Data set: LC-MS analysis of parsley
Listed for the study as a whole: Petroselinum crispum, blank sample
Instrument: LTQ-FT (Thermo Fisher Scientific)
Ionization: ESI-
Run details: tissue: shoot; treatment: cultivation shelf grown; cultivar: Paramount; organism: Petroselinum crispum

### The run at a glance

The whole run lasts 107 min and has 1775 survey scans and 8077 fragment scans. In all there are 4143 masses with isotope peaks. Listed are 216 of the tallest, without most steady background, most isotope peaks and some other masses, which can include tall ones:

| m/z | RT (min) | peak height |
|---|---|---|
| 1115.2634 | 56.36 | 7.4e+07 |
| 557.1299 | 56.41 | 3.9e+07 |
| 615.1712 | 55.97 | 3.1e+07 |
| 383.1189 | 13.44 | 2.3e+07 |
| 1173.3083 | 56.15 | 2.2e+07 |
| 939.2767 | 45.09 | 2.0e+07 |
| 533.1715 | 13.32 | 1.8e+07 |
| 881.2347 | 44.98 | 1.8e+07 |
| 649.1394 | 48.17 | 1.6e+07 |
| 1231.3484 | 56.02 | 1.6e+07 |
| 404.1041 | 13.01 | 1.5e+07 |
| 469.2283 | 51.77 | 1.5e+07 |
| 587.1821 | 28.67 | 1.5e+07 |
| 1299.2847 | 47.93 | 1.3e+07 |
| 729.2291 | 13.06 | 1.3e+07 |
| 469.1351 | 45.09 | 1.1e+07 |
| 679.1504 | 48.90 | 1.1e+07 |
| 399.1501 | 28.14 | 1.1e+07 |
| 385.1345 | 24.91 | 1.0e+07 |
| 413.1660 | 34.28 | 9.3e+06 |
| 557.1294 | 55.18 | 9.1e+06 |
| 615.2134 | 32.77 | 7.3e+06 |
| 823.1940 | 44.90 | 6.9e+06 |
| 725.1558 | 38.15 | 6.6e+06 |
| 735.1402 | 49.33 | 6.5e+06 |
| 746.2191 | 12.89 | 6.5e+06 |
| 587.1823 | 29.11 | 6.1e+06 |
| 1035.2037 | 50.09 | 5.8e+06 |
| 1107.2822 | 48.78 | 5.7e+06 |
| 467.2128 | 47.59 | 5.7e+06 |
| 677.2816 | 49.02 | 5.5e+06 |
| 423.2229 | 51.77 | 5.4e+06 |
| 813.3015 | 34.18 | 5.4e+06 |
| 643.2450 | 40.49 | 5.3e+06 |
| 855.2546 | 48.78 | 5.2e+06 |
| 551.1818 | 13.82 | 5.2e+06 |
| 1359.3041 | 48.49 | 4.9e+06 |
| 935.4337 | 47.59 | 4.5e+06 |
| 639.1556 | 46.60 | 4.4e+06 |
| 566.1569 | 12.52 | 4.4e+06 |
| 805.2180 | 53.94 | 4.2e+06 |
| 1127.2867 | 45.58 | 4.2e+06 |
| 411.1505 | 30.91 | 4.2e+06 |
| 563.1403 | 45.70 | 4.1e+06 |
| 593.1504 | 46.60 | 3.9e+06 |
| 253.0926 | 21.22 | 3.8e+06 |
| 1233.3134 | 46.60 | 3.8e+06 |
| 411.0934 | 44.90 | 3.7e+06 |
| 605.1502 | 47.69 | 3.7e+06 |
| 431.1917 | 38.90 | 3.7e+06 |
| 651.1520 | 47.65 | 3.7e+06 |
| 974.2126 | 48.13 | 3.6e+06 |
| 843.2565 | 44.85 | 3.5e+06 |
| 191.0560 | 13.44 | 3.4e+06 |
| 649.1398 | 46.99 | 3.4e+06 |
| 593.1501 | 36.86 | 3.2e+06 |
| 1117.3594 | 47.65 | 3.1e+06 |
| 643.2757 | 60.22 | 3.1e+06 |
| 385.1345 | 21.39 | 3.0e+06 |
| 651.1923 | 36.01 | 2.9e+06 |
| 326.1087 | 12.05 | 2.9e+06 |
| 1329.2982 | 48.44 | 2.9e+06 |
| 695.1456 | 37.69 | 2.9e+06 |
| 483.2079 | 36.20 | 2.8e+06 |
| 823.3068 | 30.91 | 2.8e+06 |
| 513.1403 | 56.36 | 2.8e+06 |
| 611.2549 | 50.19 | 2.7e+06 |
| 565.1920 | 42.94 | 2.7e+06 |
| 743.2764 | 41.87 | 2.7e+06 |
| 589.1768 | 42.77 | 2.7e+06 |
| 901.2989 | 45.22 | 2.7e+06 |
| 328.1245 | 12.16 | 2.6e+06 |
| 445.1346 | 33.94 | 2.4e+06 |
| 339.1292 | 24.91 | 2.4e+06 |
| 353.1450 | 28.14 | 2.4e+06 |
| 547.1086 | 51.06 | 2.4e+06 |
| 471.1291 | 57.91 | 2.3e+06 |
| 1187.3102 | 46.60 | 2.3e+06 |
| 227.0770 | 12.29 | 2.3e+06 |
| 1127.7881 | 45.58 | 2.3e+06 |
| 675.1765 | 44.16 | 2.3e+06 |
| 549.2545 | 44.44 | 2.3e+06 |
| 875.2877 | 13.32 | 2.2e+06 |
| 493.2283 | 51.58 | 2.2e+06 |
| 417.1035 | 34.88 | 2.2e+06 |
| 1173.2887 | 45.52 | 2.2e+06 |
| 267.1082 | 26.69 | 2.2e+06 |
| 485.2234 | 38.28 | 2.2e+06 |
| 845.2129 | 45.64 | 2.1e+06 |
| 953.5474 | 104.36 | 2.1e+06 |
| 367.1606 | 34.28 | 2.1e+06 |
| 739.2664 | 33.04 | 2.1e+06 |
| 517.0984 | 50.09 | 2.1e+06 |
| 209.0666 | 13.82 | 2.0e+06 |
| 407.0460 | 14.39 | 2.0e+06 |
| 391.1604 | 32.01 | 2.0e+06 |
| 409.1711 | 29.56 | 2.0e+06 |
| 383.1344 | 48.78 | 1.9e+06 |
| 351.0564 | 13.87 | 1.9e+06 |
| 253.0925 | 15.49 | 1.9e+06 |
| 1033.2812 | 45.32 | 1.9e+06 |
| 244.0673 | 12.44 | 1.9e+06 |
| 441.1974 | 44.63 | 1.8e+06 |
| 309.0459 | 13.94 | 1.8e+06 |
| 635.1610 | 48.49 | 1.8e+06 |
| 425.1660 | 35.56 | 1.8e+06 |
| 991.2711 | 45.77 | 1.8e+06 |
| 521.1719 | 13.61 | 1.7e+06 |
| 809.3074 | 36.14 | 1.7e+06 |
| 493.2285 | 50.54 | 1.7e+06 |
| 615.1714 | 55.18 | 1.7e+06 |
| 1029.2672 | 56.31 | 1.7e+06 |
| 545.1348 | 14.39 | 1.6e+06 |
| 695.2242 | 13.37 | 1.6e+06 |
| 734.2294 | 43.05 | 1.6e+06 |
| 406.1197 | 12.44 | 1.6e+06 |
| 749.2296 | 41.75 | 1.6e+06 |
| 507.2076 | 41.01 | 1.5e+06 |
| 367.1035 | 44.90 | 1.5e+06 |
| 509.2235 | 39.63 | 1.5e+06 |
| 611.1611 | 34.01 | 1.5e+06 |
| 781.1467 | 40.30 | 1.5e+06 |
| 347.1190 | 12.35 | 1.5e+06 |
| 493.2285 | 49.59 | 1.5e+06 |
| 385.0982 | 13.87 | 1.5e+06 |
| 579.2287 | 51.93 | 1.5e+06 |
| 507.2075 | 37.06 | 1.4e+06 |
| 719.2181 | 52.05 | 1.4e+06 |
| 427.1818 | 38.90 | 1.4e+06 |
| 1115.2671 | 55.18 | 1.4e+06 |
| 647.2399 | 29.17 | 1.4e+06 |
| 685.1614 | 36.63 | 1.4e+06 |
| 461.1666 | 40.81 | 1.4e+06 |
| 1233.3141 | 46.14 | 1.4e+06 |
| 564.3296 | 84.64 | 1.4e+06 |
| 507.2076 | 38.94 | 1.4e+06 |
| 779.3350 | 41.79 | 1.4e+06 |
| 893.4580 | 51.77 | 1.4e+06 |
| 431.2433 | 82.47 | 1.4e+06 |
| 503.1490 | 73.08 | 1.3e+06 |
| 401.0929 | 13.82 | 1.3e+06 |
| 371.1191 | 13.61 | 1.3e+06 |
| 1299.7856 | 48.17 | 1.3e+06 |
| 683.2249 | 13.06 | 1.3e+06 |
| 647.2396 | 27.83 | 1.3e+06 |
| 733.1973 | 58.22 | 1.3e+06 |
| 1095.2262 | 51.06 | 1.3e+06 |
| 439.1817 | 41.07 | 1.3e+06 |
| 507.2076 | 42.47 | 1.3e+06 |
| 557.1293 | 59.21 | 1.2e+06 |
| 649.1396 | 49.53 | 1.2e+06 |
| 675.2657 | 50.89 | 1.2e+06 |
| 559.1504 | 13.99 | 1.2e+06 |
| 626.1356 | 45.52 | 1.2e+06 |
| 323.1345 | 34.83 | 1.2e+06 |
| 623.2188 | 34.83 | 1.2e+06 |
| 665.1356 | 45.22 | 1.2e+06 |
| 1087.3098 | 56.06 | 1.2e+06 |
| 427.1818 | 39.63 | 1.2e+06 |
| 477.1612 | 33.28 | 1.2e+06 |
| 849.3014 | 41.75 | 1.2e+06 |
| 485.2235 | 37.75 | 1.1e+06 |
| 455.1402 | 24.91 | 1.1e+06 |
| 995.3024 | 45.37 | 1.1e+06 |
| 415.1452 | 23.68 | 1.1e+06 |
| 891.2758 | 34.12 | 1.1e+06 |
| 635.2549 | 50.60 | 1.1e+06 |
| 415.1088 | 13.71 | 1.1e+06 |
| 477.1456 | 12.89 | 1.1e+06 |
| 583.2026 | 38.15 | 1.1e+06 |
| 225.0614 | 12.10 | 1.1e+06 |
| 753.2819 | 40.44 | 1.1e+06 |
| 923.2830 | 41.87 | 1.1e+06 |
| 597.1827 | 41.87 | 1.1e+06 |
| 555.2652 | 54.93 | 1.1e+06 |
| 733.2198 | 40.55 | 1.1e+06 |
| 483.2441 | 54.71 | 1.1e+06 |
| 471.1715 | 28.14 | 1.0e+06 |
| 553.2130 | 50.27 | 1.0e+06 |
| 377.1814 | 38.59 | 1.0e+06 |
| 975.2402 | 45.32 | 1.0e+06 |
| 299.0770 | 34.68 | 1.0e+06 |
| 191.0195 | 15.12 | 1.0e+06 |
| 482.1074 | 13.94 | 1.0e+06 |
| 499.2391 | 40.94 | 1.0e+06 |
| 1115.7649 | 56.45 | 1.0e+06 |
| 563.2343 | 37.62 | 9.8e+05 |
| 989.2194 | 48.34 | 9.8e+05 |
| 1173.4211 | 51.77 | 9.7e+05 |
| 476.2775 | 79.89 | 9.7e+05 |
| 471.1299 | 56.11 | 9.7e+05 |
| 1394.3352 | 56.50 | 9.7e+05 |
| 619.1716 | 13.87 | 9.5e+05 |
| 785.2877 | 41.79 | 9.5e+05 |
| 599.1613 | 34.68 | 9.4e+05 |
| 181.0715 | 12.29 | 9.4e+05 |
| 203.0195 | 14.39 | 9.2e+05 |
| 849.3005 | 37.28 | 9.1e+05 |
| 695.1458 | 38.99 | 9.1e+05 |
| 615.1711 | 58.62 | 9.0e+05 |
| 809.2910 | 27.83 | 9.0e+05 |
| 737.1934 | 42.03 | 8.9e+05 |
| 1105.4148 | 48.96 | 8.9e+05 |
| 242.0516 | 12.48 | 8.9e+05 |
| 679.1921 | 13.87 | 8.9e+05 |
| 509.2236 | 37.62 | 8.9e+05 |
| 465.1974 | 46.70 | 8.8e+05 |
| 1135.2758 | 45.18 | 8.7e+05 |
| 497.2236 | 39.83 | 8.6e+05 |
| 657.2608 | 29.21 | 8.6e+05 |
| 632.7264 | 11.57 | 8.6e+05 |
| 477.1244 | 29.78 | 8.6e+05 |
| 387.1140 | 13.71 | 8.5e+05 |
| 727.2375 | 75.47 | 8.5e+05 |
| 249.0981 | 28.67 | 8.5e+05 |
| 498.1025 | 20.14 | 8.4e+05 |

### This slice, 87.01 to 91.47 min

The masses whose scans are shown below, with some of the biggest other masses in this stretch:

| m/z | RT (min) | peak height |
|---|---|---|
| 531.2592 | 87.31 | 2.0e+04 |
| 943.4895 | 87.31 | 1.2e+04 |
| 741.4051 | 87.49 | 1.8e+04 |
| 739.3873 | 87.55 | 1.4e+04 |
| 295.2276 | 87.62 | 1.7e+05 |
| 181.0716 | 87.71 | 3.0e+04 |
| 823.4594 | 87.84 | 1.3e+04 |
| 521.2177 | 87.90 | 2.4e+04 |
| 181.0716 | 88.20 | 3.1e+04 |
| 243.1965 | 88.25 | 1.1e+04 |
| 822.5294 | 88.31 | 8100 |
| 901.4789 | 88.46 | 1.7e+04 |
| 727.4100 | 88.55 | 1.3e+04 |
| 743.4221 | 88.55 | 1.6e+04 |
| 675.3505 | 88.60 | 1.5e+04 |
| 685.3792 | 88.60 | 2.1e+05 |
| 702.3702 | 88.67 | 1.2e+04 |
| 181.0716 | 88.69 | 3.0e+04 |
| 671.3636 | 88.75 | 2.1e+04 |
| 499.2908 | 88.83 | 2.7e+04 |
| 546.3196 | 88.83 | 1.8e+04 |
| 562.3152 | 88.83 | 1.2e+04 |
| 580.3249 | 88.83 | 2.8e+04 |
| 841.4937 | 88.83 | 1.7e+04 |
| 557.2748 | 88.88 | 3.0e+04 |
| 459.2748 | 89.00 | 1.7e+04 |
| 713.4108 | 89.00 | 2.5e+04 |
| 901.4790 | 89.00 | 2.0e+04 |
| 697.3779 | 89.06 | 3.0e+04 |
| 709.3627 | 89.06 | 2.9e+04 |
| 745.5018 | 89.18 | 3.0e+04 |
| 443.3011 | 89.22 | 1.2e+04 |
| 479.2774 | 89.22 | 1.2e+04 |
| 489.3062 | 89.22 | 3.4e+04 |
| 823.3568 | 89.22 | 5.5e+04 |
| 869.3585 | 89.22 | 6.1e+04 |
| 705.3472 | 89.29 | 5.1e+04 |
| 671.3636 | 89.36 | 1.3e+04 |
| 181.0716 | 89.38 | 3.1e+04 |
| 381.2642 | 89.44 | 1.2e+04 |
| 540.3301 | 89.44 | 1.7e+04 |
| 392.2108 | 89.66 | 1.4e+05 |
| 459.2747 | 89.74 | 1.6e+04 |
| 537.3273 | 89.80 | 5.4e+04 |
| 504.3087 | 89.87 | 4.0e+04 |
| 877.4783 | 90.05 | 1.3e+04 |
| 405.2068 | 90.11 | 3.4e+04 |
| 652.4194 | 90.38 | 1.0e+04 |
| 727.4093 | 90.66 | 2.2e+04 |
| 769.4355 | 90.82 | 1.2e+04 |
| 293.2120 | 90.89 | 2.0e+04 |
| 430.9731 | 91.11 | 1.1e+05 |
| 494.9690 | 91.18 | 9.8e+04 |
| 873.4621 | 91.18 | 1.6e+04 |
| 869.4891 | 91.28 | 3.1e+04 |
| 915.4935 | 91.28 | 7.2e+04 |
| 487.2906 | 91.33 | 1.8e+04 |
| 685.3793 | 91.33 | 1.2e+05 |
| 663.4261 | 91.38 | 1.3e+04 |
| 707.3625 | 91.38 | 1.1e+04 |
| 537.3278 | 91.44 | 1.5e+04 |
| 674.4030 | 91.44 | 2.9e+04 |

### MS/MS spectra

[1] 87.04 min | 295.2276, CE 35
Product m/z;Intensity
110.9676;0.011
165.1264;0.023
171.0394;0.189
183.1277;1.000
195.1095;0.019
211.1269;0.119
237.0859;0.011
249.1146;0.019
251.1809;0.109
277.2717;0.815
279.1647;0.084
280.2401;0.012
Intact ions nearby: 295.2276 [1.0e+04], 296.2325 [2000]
Ion formula probably C18H31O3-. Some main peaks are unassigned, so the spectrum may be mixed.

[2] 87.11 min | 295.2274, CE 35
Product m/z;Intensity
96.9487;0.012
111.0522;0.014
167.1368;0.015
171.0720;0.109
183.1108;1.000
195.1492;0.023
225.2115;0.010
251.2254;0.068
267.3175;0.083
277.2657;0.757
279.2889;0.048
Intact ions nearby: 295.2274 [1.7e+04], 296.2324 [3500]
Ion formula probably C18H31O3-. Some main peaks are unassigned, so the spectrum may be mixed.

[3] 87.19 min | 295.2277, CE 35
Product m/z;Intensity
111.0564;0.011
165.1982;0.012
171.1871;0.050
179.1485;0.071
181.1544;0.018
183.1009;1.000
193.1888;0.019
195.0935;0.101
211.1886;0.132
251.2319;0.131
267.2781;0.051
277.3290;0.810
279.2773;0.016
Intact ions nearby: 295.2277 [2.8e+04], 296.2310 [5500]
Ion formula probably C18H31O3-. Some main peaks are unassigned, so the spectrum may be mixed.

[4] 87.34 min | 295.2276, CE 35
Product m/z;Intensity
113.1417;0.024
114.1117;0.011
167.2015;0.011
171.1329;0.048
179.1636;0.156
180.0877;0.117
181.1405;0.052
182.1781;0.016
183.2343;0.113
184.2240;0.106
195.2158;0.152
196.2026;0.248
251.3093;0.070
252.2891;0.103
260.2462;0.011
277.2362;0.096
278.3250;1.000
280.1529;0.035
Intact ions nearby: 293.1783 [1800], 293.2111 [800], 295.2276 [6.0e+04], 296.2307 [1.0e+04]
Ion formula probably C18H31O3-. Some main peaks are unassigned, so the spectrum may be mixed.

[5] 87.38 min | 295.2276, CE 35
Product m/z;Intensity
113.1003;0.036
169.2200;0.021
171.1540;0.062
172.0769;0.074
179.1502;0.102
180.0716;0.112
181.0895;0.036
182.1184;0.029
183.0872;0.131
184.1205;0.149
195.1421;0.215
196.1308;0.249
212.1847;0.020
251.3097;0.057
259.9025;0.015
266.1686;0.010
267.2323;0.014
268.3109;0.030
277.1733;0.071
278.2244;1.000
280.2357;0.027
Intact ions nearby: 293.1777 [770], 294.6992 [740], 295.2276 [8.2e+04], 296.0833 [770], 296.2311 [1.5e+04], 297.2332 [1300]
Ion formula probably C18H31O3-. (p = 0.89).
Assigned peaks: 278.2244: C18H30O2-•

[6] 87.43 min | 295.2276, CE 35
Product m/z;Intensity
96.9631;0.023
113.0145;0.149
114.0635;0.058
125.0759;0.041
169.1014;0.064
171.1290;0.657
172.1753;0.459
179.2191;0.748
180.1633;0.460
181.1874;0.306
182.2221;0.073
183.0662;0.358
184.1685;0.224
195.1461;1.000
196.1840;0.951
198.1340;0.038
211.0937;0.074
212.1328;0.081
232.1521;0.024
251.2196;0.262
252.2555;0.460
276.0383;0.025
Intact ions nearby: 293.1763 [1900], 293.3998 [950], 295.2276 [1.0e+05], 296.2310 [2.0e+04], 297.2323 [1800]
Ion formula probably C18H31O3-. Some main peaks are unassigned, so the spectrum may be mixed.

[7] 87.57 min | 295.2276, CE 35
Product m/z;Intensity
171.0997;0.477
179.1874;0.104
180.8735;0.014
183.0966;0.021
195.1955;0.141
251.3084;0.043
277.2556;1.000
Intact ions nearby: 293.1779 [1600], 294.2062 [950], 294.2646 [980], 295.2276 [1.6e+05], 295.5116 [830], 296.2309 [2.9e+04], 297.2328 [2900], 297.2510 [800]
Ion formula C18H31O3-; adduct and structure open. Some main peaks are unassigned, so the spectrum may be mixed.

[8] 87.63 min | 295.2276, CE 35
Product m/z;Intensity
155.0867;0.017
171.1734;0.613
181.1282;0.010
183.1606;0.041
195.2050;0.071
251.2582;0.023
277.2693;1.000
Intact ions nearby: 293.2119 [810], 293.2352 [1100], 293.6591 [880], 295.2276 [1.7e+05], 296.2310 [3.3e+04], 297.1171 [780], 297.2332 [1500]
Ion formula probably C18H31O3-. A better scan would help confirm this. Some main peaks are unassigned, so the spectrum may be mixed.

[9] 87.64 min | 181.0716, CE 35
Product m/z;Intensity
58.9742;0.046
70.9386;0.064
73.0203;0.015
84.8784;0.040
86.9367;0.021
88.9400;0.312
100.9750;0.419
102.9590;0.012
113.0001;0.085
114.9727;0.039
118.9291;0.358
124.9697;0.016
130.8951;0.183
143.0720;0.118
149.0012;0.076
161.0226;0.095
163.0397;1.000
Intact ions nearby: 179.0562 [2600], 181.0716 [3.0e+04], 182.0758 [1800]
Ion formula probably C6H13O6-. Some main peaks are unassigned, so the spectrum may be mixed.

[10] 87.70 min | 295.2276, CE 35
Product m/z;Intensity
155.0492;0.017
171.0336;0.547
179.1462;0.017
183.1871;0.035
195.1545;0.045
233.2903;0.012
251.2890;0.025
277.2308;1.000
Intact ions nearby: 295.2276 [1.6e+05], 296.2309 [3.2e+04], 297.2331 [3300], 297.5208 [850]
Ion formula probably C18H31O3-. A better scan would help confirm this. Some main peaks are unassigned, so the spectrum may be mixed.

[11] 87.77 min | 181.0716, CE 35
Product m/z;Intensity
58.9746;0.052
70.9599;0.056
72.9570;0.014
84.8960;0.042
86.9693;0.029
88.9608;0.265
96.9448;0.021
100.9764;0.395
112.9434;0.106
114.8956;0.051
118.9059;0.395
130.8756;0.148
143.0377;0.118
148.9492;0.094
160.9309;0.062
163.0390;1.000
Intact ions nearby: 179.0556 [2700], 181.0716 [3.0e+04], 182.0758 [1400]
Ion formula probably C6H13O6-. Some main peaks are unassigned, so the spectrum may be mixed.

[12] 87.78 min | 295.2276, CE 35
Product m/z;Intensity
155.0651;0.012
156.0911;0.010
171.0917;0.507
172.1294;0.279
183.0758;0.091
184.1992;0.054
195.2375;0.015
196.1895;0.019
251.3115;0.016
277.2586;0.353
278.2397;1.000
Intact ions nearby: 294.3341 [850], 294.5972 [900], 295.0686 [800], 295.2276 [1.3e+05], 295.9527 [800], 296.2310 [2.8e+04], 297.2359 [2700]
Ion formula probably C18H31O3-. Some main peaks are unassigned, so the spectrum may be mixed.

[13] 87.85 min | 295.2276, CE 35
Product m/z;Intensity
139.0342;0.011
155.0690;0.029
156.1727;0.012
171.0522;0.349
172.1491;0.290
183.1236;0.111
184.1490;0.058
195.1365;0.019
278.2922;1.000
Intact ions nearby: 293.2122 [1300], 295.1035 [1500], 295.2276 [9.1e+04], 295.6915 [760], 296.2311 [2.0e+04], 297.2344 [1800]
Ion formula probably C18H31O3-. Some main peaks are unassigned, so the spectrum may be mixed.

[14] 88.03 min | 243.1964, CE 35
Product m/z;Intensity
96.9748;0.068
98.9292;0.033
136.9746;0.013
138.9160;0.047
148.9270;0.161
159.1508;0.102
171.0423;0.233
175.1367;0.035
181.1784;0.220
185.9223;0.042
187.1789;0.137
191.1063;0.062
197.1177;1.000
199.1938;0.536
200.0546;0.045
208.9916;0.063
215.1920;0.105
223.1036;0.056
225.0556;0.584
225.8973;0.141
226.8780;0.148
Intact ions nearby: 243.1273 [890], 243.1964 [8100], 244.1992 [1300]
Ion formula probably C14H27O3-. Some main peaks are unassigned, so the spectrum may be mixed.

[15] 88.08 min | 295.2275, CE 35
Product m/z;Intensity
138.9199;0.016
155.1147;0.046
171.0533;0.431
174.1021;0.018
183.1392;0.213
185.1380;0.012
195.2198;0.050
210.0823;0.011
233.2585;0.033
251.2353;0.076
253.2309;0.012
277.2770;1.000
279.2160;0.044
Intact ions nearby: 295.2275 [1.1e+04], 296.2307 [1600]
Ion formula probably C18H31O3-. A better scan would help confirm this. Some main peaks are unassigned, so the spectrum may be mixed.

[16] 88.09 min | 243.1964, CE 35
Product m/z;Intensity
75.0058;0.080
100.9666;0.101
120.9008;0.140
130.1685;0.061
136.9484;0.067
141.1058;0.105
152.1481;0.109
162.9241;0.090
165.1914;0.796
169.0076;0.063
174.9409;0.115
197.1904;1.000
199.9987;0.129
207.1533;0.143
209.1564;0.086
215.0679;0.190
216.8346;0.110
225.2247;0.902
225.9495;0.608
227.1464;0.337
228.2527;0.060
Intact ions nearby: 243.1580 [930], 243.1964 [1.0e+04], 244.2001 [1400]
Ion formula C14H27O3-; adduct and structure open. Some main peaks are unassigned, so the spectrum may be mixed.

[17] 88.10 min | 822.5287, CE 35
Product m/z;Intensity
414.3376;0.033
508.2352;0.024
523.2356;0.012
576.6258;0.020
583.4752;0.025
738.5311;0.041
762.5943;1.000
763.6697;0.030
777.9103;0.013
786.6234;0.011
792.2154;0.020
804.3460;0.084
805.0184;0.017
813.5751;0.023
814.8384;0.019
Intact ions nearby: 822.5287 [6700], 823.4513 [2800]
Ion formula probably C45H77NO10P-. Some main peaks are unassigned, so the spectrum may be mixed.

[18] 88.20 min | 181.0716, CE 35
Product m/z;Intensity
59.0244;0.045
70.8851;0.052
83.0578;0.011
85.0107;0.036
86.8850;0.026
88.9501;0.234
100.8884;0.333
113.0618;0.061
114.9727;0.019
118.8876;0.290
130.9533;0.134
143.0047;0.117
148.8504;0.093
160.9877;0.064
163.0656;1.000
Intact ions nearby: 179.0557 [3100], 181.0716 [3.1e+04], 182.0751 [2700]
Ion formula probably C6H13O6-. Some main peaks are unassigned, so the spectrum may be mixed.

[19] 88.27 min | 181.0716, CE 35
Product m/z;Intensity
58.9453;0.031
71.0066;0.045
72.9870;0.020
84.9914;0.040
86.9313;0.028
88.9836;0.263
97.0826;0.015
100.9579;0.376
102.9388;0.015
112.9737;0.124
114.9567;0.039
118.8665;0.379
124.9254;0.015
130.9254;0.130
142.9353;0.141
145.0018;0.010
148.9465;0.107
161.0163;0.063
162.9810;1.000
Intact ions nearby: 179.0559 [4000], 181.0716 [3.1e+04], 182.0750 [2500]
Ion formula probably C6H13O6-. A better scan would help confirm this. Some main peaks are unassigned, so the spectrum may be mixed.

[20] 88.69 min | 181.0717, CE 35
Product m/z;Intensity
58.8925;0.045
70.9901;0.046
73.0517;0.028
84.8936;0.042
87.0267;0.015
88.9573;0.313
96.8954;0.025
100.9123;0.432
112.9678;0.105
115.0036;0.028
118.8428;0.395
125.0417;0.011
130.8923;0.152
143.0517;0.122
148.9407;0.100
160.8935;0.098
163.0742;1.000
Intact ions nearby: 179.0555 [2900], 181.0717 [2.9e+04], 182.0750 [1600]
Ion formula probably C6H13O6-. Some main peaks are unassigned, so the spectrum may be mixed.

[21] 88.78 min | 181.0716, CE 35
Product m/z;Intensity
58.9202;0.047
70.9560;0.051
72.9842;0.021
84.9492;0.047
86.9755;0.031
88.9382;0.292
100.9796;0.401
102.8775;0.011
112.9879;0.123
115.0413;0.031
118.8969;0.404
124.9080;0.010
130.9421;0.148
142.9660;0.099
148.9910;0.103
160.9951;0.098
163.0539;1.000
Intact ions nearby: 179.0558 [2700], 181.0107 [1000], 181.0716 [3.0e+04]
Ion formula probably C6H13O6-. Some main peaks are unassigned, so the spectrum may be mixed.

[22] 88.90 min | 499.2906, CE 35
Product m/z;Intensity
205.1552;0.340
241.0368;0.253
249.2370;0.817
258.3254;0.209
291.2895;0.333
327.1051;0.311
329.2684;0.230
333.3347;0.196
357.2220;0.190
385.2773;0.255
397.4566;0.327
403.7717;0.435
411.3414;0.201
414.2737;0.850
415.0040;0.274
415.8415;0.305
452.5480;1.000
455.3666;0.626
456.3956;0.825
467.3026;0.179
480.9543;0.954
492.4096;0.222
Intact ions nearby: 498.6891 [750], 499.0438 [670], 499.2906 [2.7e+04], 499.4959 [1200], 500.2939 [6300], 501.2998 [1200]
Ion formula probably C26H43O9-. Some main peaks are unassigned, so the spectrum may be mixed.

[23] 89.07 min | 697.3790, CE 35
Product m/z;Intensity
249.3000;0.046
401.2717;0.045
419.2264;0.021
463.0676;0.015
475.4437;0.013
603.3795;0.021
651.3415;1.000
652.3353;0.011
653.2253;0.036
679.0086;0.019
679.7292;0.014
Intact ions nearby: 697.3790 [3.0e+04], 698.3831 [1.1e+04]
Ion formula probably C36H57O13-. (p = 0.58).
Assigned peaks: 651.3415: C34H51O12- loss of C2H6O

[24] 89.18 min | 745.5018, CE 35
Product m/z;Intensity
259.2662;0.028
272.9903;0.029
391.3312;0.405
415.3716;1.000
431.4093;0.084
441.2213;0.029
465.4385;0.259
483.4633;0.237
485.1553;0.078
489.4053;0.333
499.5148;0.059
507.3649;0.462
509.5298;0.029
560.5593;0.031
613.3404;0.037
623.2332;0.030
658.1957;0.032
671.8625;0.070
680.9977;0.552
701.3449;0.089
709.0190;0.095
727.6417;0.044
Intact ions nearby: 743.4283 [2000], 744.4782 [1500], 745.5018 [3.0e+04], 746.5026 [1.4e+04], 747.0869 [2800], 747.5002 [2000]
Ion formula probably C40H74O10P-. A better scan would help confirm this.

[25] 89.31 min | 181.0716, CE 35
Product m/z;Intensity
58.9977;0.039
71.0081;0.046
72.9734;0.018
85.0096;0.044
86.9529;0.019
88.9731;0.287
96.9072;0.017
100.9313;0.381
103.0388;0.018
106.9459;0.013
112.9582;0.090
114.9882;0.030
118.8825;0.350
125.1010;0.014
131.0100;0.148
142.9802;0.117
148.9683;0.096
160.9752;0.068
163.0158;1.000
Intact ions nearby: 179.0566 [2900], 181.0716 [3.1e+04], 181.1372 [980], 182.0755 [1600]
Ion formula probably C6H13O6-. Some main peaks are unassigned, so the spectrum may be mixed.

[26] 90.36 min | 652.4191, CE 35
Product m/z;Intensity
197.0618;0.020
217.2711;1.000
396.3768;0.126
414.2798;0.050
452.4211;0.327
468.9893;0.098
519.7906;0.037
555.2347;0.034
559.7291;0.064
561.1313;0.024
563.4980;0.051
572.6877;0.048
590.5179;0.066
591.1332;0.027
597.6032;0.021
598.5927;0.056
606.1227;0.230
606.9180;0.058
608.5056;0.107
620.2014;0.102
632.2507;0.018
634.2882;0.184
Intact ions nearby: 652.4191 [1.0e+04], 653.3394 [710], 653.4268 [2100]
Ion formula probably C32H63NO10P-. Some main peaks are unassigned, so the spectrum may be mixed.

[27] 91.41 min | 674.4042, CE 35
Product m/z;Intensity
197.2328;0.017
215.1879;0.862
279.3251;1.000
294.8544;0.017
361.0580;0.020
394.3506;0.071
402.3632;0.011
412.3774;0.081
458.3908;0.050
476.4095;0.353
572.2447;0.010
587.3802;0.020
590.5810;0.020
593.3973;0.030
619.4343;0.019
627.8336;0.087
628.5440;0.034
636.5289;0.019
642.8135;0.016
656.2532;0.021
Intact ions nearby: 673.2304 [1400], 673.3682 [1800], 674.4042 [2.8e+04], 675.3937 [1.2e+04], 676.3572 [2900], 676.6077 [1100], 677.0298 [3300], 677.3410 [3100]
Ion formula probably C34H61NO10P-. A better scan would help confirm this.

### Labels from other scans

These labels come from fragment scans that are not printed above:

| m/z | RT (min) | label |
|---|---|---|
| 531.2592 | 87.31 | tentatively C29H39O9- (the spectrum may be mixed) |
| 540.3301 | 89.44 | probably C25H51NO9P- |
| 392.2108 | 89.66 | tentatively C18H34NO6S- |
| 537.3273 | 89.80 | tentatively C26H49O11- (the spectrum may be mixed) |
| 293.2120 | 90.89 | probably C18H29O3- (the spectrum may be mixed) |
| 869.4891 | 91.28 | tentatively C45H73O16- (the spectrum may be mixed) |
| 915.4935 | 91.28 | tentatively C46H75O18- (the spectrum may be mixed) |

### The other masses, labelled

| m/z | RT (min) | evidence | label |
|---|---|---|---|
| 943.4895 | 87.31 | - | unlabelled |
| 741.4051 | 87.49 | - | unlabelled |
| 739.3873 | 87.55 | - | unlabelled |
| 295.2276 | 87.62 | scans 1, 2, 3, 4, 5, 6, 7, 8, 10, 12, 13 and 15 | tentatively C18H31O3- (the spectrum may be mixed) |
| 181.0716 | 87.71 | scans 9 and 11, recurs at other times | tentatively C6H13O6- (the spectrum may be mixed) (perhaps background, or a peak's tail) |
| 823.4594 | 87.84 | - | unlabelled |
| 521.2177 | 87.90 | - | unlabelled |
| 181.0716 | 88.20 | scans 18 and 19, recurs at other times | tentatively C6H13O6- (the spectrum may be mixed) (perhaps background, or a peak's tail) |
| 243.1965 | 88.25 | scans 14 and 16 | tentatively C14H27O3- (the spectrum may be mixed) |
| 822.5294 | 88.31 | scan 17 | tentatively C45H77NO10P- (the spectrum may be mixed) |
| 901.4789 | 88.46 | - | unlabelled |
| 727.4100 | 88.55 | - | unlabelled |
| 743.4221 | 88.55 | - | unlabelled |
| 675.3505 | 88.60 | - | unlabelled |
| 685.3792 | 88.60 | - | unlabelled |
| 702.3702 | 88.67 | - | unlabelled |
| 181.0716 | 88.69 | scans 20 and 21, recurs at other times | tentatively C6H13O6- (the spectrum may be mixed) (perhaps background, or a peak's tail) |
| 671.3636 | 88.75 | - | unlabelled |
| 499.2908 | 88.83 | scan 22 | tentatively C26H43O9- (the spectrum may be mixed) |
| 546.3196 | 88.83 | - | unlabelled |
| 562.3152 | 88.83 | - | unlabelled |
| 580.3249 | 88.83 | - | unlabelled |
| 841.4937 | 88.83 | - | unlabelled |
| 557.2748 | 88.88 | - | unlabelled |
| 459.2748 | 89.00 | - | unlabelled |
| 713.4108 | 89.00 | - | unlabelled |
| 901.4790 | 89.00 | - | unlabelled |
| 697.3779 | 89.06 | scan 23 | tentatively C36H57O13- |
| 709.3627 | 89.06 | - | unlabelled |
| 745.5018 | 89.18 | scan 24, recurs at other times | tentatively C40H74O10P- (perhaps background, or a peak's tail) |
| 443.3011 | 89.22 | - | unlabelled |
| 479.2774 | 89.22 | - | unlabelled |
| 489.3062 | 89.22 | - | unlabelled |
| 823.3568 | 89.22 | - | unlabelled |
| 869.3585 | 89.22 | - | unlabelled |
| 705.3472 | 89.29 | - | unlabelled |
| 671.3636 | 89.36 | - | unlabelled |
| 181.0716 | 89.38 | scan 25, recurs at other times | tentatively C6H13O6- (the spectrum may be mixed) (perhaps background, or a peak's tail) |
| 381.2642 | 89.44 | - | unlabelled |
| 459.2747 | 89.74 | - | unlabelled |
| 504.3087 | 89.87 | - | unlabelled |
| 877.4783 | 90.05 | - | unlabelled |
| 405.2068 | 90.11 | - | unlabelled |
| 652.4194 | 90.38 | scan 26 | tentatively C32H63NO10P- (the spectrum may be mixed) |
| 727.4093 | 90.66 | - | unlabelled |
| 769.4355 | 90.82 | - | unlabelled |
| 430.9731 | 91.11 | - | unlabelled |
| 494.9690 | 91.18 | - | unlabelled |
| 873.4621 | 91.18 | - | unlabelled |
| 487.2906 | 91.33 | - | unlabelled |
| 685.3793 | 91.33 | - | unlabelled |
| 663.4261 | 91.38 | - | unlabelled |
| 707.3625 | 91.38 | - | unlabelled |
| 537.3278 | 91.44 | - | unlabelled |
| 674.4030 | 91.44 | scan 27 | tentatively C34H61NO10P- |